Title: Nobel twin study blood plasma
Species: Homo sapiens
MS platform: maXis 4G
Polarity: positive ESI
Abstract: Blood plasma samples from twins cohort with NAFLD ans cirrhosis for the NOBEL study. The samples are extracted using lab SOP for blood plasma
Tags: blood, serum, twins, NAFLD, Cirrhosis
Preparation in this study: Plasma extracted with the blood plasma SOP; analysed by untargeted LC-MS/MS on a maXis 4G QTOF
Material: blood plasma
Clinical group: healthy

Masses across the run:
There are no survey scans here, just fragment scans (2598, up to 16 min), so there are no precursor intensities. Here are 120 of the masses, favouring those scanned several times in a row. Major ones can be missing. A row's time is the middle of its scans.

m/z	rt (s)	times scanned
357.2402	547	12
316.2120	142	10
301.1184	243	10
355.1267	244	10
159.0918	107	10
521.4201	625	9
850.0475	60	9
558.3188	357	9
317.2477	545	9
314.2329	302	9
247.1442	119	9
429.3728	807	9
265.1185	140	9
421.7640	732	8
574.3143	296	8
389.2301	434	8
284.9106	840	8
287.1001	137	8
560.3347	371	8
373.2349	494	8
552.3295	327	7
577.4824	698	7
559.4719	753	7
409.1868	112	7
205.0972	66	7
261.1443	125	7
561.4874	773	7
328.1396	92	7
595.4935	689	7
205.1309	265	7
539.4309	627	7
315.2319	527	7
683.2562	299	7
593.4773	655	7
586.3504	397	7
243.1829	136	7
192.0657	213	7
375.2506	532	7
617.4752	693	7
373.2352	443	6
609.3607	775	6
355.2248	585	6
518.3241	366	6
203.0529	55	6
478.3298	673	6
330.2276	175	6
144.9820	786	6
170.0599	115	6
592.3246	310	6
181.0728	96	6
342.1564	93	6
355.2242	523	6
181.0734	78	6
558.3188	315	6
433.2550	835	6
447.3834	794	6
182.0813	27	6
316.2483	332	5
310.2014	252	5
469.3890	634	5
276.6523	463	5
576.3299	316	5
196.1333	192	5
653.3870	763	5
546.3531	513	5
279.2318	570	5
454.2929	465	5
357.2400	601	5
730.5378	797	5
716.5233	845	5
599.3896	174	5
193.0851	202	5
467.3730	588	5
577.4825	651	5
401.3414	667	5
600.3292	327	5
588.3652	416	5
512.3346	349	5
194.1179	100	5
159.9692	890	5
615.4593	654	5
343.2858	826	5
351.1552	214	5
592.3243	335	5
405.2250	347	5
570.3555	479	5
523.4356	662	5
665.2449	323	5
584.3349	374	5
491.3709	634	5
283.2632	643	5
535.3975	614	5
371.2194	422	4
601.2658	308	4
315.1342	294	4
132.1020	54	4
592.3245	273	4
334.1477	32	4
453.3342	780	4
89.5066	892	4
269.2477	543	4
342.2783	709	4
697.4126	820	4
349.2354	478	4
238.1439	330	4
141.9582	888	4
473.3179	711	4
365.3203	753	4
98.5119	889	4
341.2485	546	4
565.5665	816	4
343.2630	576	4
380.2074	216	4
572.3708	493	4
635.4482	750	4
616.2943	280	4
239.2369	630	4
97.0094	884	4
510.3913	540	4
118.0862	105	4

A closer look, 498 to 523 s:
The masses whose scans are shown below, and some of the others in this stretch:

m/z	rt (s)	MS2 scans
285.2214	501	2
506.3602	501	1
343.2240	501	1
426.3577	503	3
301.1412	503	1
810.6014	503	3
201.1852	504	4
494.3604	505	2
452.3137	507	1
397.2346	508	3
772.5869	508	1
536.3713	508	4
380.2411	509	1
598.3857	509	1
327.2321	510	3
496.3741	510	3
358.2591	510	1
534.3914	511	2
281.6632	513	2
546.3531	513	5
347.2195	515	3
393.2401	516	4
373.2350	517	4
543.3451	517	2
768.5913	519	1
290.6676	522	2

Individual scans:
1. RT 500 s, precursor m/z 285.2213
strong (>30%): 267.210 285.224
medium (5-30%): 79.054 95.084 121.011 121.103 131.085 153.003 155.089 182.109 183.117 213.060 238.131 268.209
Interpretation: Losses from the precursor: H2O to 267.210. Low-mass fragments fit 131.085 C10H11+, 79.054 C6H7+. Formula: undetermined. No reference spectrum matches.

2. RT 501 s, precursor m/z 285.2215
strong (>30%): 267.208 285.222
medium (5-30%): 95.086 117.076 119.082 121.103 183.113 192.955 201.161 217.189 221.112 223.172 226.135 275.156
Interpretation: Ion formula probably C20H29O+. Some main peaks are unassigned, so the spectrum may be mixed.

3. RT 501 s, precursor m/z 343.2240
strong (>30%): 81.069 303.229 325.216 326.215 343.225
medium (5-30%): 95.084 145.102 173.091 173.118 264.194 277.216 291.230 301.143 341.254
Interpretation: C20H32NaO3+; most likely C20H32O3 as [M+Na]+. No structure assigned.

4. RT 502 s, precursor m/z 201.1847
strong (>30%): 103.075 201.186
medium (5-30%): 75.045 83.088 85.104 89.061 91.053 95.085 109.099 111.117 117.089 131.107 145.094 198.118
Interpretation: Low-mass fragments fit 131.107 C7H15O2+, 111.117 C8H15+, 103.075 C5H11O2+. Formula: undetermined. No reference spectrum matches.

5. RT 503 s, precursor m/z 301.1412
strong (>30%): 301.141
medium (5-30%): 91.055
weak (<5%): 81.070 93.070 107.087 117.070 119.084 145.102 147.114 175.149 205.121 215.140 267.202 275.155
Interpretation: Ion formula probably C16H22NaO4+.

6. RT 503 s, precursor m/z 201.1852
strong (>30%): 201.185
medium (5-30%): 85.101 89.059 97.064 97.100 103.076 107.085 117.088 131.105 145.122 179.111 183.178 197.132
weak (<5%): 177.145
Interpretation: C12H25O2+; most likely C12H24O2 as [M+H]+. No structure assigned.

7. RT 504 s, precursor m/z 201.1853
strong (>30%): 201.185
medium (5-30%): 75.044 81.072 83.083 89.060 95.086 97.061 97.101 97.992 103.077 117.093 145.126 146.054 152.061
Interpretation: Composition C12H25O2+; not identified further.

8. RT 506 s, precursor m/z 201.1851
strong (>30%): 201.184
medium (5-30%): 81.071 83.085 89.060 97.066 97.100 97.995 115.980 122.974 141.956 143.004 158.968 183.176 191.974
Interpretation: Ion formula probably C12H25O2+.

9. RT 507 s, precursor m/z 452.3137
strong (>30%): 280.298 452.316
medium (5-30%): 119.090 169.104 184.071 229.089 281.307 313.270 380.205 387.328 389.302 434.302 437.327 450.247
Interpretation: Ion formula probably C22H47NO6P+.

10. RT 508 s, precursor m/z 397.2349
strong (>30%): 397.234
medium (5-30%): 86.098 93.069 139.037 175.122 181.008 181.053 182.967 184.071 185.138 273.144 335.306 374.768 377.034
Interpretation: Formula: undetermined. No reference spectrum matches.

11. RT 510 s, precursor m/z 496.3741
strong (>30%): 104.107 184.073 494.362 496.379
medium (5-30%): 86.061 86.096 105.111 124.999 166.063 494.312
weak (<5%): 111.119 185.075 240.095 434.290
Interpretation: Probably LPC O-17:0, C25H54NO6P, as [M+H]+.
Peaks: 86.096 = C5H12N+; 104.107 = C5H14NO+; 124.999 = C2H6O4P+; 166.063 = C5H13NO3P+; 184.073 = C5H15NO4P+; 496.379 = precursor

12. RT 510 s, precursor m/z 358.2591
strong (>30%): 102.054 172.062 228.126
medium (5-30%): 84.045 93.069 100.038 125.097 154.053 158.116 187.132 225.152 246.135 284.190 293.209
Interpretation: Ion formula probably C19H36NO5+. This scan alone may not settle the call.

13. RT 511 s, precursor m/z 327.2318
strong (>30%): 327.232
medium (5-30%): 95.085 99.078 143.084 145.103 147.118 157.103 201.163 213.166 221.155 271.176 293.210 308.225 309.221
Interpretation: Ion formula probably C22H31O2+.

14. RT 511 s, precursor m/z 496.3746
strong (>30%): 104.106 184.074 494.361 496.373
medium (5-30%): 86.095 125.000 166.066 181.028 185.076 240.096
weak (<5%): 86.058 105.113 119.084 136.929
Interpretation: Composition C25H55NO6P+; not identified further.
Peaks: 104.106 = C5H14NO+; 125.000 = C2H6O4P+; 184.074 = C5H15NO4P+; 496.373 = precursor

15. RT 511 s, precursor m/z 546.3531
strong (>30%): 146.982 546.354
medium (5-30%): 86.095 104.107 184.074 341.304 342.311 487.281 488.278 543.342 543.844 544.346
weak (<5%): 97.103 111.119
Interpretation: Probably LPC 18:0, C26H54NO7P, as [M+Na]+.
Peaks: 86.095 = C5H12N+; 104.107 = C5H14NO+; 146.982 = C2H5NaO4P+; 341.304 = C21H41O3+; 546.354 = precursor

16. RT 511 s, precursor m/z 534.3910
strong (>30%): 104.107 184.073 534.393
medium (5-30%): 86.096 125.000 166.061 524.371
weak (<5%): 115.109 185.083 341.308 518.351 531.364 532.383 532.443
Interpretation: C28H57NO6P+; most likely C28H56NO6P as [M+H]+. No structure assigned.
Peaks: 86.096 = C5H12N+; 104.107 = C5H14NO+; 125.000 = C2H6O4P+; 184.073 = C5H15NO4P+; 534.393 = precursor

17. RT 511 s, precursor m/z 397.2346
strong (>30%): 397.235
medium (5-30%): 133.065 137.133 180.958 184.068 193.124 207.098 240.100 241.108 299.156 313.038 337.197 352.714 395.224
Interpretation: Low-mass fragments fit 137.133 C10H17+. Formula: undetermined. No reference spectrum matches.

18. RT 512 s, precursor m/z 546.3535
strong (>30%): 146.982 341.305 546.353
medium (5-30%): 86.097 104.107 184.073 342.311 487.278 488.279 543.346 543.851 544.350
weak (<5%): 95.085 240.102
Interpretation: Probably LPC 18:0, C26H54NO7P, as [M+Na]+.
Peaks: 86.097 = C5H12N+; 95.085 = C7H11+; 104.107 = C5H14NO+; 146.982 = C2H5NaO4P+; 341.305 = C21H41O3+; 487.278 = C23H45NaO7P+ loss of C3H9N; 546.353 = precursor

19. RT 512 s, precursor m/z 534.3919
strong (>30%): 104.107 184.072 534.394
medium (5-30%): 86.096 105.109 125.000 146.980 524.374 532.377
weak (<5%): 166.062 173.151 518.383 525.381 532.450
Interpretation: C28H57NO6P+; most likely C28H56NO6P as [M+H]+. No structure assigned.
Peaks: 86.096 = C5H12N+; 104.107 = C5H14NO+; 125.000 = C2H6O4P+; 184.072 = C5H15NO4P+; 534.394 = precursor

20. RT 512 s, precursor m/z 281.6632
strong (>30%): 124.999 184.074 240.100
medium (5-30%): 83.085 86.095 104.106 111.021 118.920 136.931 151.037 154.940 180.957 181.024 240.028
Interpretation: Formula: undetermined. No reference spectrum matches.

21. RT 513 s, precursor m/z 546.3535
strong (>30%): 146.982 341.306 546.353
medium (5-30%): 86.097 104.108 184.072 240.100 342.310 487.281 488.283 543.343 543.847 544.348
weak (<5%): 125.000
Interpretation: Probably LPC 18:0, C26H54NO7P, as [M+Na]+.
Peaks: 86.097 = C5H12N+; 104.108 = C5H14NO+; 146.982 = C2H5NaO4P+; 487.281 = C23H45NaO7P+ loss of C3H9N; 546.353 = precursor

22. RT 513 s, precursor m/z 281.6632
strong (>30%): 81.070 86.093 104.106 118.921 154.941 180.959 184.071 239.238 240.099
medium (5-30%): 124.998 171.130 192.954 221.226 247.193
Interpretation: Low-mass fragments fit 81.070 C6H9+. Formula: undetermined. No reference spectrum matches.

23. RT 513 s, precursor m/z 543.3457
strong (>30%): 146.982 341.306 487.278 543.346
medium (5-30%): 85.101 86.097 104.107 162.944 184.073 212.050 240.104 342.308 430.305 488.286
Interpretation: Low-mass fragments fit 104.107 C5H14NO+, 86.097 C5H12N+, 85.101 C6H13+. Formula: undetermined. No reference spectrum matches.

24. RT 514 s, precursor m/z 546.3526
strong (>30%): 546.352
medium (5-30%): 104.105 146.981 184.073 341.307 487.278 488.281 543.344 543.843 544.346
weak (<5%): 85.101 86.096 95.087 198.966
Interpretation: A weak lead: LPC 18:0 or its isomer PC O-18:0, C26H54NO7P, [M+Na]+.
Peaks: 85.101 = C6H13+; 86.096 = C5H12N+; 146.981 = C2H5NaO4P+; 341.307 = C24H39N+•; 487.278 = C23H45NaO7P+ loss of C3H9N; 546.352 = precursor

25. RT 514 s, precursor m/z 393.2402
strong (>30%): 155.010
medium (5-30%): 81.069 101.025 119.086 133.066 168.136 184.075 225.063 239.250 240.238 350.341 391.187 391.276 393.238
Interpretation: Ion formula probably C19H38O6P+. This scan alone may not settle the call.
Peaks: 81.069 = C6H9+; 119.086 = C9H11+; 155.010 = C3H8O5P+; 393.238 = precursor

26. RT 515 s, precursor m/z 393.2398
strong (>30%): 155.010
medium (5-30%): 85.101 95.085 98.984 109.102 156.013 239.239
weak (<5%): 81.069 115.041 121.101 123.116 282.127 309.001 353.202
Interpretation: Ion formula probably C19H38O6P+. This scan alone may not settle the call.
Peaks: 81.069 = C6H9+; 85.101 = C6H13+; 95.085 = C7H11+; 98.984 = H4O4P+; 109.102 = C8H13+; 123.116 = C9H15+; 155.010 = C3H8O5P+

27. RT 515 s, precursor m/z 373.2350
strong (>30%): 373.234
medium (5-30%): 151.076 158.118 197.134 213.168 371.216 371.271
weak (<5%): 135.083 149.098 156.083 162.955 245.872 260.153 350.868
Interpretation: Ion formula probably C21H34NaO4+. This scan alone may not settle the call.

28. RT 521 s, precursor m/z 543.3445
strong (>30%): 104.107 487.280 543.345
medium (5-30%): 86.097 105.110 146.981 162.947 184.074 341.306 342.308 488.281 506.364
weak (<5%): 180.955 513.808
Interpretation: Low-mass fragments fit 104.107 C5H14NO+, 86.097 C5H12N+. Often a marker: 104.107 (choline); isomers are possible. Formula: undetermined. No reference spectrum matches.

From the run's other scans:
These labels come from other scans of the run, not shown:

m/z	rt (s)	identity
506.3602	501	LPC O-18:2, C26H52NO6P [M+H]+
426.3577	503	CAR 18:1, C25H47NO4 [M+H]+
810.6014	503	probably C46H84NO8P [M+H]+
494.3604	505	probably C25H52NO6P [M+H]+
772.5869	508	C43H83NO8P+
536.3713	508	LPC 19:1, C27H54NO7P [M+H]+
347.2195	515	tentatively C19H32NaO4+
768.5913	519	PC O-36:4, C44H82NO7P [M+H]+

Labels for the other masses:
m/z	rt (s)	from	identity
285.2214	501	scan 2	tentatively C20H29O+ (the spectrum may be mixed)
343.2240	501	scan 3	probably C20H32O3 [M+Na]+
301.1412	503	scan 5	tentatively C16H22NaO4+
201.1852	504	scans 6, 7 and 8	probably C12H24O2 [M+H]+
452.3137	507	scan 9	tentatively C22H47NO6P+
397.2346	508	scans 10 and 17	unassigned
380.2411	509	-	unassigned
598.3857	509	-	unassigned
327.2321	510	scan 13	tentatively C22H31O2+
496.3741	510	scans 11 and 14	likely LPC O-17:0, C25H54NO6P [M+H]+
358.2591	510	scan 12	tentatively C19H36NO5+
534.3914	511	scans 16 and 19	probably C28H56NO6P [M+H]+
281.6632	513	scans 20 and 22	unassigned
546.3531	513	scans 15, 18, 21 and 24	likely LPC 18:0, C26H54NO7P [M+Na]+
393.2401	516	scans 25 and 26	tentatively C19H38O6P+
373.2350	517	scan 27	tentatively C21H34NaO4+
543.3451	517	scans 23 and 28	unassigned
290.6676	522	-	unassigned